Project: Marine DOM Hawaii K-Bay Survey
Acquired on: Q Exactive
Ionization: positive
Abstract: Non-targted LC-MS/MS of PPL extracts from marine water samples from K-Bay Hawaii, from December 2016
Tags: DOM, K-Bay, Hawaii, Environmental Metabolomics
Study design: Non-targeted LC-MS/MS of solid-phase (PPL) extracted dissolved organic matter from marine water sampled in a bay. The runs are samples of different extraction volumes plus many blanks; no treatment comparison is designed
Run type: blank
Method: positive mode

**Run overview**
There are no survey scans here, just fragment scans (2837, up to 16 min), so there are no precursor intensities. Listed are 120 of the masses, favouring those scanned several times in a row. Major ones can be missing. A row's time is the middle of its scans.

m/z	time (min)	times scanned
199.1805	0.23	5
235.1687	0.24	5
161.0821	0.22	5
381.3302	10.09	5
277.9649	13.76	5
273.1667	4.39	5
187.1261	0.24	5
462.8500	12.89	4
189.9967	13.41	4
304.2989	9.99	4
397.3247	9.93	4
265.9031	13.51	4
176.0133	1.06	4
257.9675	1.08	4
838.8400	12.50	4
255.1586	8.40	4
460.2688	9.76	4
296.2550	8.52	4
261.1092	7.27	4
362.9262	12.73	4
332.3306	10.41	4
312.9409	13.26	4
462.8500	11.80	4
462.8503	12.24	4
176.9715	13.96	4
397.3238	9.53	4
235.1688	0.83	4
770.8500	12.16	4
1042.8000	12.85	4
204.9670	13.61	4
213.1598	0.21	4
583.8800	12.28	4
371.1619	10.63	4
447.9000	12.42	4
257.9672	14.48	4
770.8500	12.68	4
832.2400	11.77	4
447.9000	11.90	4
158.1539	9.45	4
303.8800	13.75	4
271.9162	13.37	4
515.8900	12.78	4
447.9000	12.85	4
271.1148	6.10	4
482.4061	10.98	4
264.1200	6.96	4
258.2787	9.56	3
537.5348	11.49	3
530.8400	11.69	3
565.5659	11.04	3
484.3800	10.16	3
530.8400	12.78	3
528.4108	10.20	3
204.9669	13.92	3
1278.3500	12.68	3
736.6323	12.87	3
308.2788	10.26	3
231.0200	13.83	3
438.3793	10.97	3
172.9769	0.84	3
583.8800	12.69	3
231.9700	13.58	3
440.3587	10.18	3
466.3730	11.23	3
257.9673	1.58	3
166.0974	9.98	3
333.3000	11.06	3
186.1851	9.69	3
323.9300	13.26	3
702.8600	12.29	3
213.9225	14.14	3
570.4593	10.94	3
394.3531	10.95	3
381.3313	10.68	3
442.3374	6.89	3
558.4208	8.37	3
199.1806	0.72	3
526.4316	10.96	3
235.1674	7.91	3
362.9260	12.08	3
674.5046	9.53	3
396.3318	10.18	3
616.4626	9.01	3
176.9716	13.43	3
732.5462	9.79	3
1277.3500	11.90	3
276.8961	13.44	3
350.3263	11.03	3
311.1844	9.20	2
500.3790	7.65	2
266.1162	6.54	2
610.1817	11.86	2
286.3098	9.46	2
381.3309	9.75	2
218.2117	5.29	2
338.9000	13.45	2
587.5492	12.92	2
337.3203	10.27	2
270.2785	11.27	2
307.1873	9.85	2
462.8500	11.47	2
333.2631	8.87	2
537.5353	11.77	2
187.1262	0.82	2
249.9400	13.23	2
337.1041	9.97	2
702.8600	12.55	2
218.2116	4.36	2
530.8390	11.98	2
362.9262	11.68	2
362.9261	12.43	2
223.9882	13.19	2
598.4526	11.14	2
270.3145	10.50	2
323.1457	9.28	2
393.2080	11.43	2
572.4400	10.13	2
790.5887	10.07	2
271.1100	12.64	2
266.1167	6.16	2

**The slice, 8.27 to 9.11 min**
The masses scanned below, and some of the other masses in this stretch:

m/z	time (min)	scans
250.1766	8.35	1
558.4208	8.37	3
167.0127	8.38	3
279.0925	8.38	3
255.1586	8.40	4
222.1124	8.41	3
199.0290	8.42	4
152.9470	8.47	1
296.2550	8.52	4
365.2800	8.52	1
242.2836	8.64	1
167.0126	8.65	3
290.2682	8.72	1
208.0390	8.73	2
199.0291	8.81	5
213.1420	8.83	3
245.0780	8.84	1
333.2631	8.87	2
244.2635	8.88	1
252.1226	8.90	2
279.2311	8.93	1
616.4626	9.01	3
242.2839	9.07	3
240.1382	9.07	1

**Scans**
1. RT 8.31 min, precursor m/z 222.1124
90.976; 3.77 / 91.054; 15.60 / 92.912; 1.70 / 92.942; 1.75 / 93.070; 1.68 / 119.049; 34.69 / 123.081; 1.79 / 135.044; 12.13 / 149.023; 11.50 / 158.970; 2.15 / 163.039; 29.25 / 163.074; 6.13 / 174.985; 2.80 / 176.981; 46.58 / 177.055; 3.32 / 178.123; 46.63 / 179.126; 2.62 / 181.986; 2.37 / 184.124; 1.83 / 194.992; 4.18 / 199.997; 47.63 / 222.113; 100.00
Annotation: Ion formula probably C12H16NO3+.
Annotated peaks:
222.113 precursor
178.123 C11H16NO+ (loss of CO2)
177.055 C10H9O3+ (loss of C2H7N)
163.074 C10H11O2+ (loss of C2H5NO)
163.039 C9H7O3+ (loss of C3H9N)
149.023 C8H5O3+ (loss of C4H11N)
135.044 C8H7O2+ (loss of C4H9NO)
119.049 C8H7O+
91.054 C7H7+

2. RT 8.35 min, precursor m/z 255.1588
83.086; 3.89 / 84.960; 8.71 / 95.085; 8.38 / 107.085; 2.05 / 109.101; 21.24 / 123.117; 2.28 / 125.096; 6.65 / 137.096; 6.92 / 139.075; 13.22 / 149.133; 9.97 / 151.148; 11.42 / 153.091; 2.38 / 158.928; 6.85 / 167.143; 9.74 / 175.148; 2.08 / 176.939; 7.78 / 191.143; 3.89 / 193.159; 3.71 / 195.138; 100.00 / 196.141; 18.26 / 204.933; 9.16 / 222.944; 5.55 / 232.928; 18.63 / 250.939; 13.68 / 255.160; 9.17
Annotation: C14H23O4+; most likely C14H22O4 as [M+H]+. No structure assigned.
Annotated peaks:
255.160 precursor
195.138 C12H19O2+ (loss of C2H4O2)
167.143 C11H19O+ (loss of C3H4O3)
151.148 C11H19+
149.133 C11H17+
139.075 C8H11O2+
137.096 C9H13O+
125.096 C8H13O+
109.101 C8H13+
95.085 C7H11+

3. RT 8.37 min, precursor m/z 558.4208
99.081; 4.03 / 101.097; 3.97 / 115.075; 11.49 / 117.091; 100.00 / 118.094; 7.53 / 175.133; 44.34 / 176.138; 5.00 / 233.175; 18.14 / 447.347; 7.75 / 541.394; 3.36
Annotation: [M+NH4]+ of C27H56O10; best candidate, uncertain: PPG (9), CC(O)COC(C)COC(C)COC(C)COC(C)COC(C)COC(C)COC(C)COC(C)CO.
Annotated peaks:
233.175 C12H25O4+
175.133 C9H19O3+
117.091 C6H13O2+
115.075 C6H11O2+
99.081 C6H11O+
Structure candidates for C27H56O10 [M+NH4]+, most likely first:
PPG (9), CC(O)COC(C)COC(C)COC(C)COC(C)COC(C)COC(C)COC(C)COC(C)CO (67%)
something else (33%)

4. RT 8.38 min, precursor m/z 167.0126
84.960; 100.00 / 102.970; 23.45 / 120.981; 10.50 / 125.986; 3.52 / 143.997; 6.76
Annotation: Reads as inorganic or metal-containing ion.

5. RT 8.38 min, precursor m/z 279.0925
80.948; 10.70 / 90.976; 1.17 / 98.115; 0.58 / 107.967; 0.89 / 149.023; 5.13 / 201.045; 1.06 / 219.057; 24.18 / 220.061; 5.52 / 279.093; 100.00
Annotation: Ion formula probably C18H16OP+.

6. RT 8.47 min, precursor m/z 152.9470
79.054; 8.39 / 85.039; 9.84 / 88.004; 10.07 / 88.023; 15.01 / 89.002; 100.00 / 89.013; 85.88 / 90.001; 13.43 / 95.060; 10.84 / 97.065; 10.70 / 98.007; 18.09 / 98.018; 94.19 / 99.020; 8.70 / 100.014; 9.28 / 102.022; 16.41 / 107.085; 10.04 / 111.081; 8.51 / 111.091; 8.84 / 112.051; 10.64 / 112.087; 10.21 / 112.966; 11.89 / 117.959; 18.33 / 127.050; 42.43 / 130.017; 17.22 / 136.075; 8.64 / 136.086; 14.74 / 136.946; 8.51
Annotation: Formula: undetermined. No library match.

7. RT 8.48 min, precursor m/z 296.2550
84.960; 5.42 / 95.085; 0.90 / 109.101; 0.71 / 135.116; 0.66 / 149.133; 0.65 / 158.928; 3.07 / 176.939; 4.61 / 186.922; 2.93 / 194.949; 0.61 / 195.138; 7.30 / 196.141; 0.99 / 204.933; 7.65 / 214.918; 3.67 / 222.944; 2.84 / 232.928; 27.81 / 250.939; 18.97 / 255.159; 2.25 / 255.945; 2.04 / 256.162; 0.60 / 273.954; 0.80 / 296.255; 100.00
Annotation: Reads as inorganic or metal-containing ion.

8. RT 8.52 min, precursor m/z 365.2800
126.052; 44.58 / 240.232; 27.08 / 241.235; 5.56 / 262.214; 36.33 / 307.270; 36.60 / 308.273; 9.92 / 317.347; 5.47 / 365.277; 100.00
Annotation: [M+Na]+ of C19H38N2O3: Lauramidopropyl betaine, CCCCCCCCCCCC(=O)NCCC[N+](C)(C)CC(=O)[O-], or an isomer much like it.
Annotated peaks:
365.277 precursor
307.270 C17H36N2NaO+ (loss of C2H2O2)
262.214 C15H29NNaO+
240.232 C15H30NO+
126.052 C4H9NNaO2+

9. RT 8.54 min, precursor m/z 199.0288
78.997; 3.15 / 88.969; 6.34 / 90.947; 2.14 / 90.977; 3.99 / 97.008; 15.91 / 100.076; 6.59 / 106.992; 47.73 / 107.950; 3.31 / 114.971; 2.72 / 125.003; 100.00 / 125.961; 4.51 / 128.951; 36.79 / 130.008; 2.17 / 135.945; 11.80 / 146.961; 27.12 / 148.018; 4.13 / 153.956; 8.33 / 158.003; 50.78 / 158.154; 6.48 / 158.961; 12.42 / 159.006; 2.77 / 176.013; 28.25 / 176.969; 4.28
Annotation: Reads as inorganic or metal-containing ion. A better scan would help confirm this.

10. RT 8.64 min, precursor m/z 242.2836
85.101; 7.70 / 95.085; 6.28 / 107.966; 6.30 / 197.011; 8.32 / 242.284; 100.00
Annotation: Composition C16H36N+; not identified further.

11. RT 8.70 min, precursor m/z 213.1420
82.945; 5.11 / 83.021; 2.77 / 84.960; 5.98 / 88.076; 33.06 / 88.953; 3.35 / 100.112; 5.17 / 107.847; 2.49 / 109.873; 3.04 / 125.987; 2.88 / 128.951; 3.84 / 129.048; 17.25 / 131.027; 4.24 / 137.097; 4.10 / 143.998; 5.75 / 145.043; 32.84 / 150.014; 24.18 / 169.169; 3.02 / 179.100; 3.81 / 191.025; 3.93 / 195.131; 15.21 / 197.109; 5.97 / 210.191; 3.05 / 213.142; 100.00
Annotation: Mass differences fit H2O to 195.131. Formula: undetermined. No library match.

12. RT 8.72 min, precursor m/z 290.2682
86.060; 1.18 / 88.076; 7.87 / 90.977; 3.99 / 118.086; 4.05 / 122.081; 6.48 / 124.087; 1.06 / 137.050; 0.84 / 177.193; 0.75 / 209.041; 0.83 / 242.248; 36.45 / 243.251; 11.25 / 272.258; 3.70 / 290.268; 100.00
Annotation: C16H36NO3+; most likely C16H35NO3 as [M+H]+. No structure assigned.
Annotated peaks:
290.268 precursor
272.258 C16H34NO2+ (loss of H2O)
242.248 C15H32NO+ (loss of CH4O2)
122.081 C4H12NO3+
118.086 C5H12NO2+
88.076 C4H10NO+
Structure candidates for C16H35NO3 [M+H]+, most likely first:
N,N-bis(2-hydroxyethyl)dodecan-1-amine oxide, CCCCCCCCCCCC[N+]([O-])(CCO)CCO (46%)
something else (54%)

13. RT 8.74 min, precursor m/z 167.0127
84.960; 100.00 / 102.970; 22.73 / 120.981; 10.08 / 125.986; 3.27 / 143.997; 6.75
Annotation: Reads as inorganic or metal-containing ion.

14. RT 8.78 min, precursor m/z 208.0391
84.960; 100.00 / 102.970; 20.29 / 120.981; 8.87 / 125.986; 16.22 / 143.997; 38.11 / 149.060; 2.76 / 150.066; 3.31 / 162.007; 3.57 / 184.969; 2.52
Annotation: Probably not a sample metabolite as such: calcium adduct ion, CaC7H10N3O2+.

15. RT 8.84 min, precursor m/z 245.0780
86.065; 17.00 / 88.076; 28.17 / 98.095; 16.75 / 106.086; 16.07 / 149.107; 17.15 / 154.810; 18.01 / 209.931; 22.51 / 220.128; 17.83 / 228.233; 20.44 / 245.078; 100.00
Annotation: Ion formula probably C12H14NaO4+. A better scan would help confirm this.

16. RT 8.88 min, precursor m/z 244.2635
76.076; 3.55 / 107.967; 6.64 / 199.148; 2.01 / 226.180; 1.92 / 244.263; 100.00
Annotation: C15H34NO+; most likely C15H33NO as [M+H]+. No structure assigned.

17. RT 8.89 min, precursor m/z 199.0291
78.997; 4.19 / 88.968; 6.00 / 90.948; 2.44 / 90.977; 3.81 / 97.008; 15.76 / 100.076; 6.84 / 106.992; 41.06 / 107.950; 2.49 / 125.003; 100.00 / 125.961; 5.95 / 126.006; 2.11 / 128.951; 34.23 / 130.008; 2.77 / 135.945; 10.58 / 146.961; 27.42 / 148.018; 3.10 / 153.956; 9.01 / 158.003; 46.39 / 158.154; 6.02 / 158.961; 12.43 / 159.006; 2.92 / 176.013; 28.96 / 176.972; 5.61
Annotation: Probably not a sample metabolite as such: iron adduct ion, FeC7H13NO2+. A better scan would help confirm this.

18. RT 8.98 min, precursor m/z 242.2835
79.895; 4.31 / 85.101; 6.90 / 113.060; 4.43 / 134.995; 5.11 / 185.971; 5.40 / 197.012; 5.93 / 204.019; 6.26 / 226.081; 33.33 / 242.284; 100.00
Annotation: Ion formula probably C16H36N+.

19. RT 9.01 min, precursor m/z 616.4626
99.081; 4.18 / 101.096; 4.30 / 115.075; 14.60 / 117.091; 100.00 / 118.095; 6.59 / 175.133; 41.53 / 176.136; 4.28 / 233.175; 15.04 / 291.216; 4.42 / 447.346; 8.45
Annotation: [M+NH4]+ of C30H62O11: PPG (10), CC(O)COC(C)COC(C)COC(C)COC(C)COC(C)COC(C)COC(C)COC(C)COC(C)CO, or an isomer much like it. Likely class: Organooxygen compounds.
Annotated peaks:
291.216 C15H31O5+
233.175 C12H25O4+
175.133 C9H19O3+
117.091 C6H13O2+
115.075 C6H11O2+
101.096 C6H13O+
99.081 C6H11O+
Structure candidates for C30H62O11 [M+NH4]+, most likely first:
PPG (10), CC(O)COC(C)COC(C)COC(C)COC(C)COC(C)COC(C)COC(C)COC(C)COC(C)CO (48%)
CC(O)COC(C)COC(C)COC(C)COC(C)COCC(C)OCC(C)OCC(C)OCC(C)OCC(C)O (10%)
something else (42%)

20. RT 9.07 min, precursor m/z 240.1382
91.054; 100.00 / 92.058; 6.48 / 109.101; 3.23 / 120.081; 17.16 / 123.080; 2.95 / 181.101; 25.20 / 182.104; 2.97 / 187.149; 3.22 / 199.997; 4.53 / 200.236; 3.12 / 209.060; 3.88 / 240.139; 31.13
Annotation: [M+H]+ of C16H17NO; best candidate, uncertain: N,N-dibenzylacetamide, CC(=O)N(Cc1ccccc1)Cc1ccccc1.
Annotated peaks:
240.139 precursor
181.101 C14H13+ (loss of C2H5NO)
120.081 C8H10N+
91.054 C7H7+
Structure candidates for C16H17NO [M+H]+, most likely first:
N,N-dibenzylacetamide, CC(=O)N(Cc1ccccc1)Cc1ccccc1 (58%)
something else (42%)

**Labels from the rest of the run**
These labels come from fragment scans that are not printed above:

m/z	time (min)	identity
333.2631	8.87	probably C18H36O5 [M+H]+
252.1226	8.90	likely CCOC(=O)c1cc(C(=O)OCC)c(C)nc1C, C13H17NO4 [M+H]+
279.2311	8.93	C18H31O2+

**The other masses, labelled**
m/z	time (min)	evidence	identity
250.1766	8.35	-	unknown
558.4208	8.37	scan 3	tentatively PPG (9), C27H56O10 [M+NH4]+, usually a lab contaminant
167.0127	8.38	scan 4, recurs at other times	probably an inorganic or metal-containing ion (perhaps background, or a peak's tail)
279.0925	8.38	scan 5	tentatively C18H16OP+
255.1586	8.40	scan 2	probably C14H22O4 [M+H]+
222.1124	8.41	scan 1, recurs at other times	tentatively C12H16NO3+ (perhaps background, or a peak's tail)
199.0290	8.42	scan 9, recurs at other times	probably an inorganic or metal-containing ion (perhaps background, or a peak's tail)
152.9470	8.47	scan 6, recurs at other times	unknown (perhaps background, or a peak's tail)
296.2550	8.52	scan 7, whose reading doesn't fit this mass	unknown
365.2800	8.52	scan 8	Lauramidopropyl betaine or an isomer, C19H38N2O3 [M+Na]+, usually a lab contaminant
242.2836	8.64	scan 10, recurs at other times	probably C16H36N+ (perhaps background, or a peak's tail)
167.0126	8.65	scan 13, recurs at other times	probably an inorganic or metal-containing ion (perhaps background, or a peak's tail)
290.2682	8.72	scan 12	probably C16H35NO3 [M+H]+
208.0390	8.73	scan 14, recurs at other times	probably a calcium adduct ion (perhaps background, or a peak's tail)
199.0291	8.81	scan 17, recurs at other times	probably an iron adduct ion (perhaps background, or a peak's tail)
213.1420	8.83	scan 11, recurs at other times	unknown (perhaps background, or a peak's tail)
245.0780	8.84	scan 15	tentatively C12H14NaO4+
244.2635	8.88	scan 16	probably C15H33NO [M+H]+
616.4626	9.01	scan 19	PPG (10) or an isomer, C30H62O11 [M+NH4]+, usually a lab contaminant
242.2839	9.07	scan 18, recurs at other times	tentatively C16H36N+ (perhaps background, or a peak's tail)
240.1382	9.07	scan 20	tentatively N,N-dibenzylacetamide, C16H17NO [M+H]+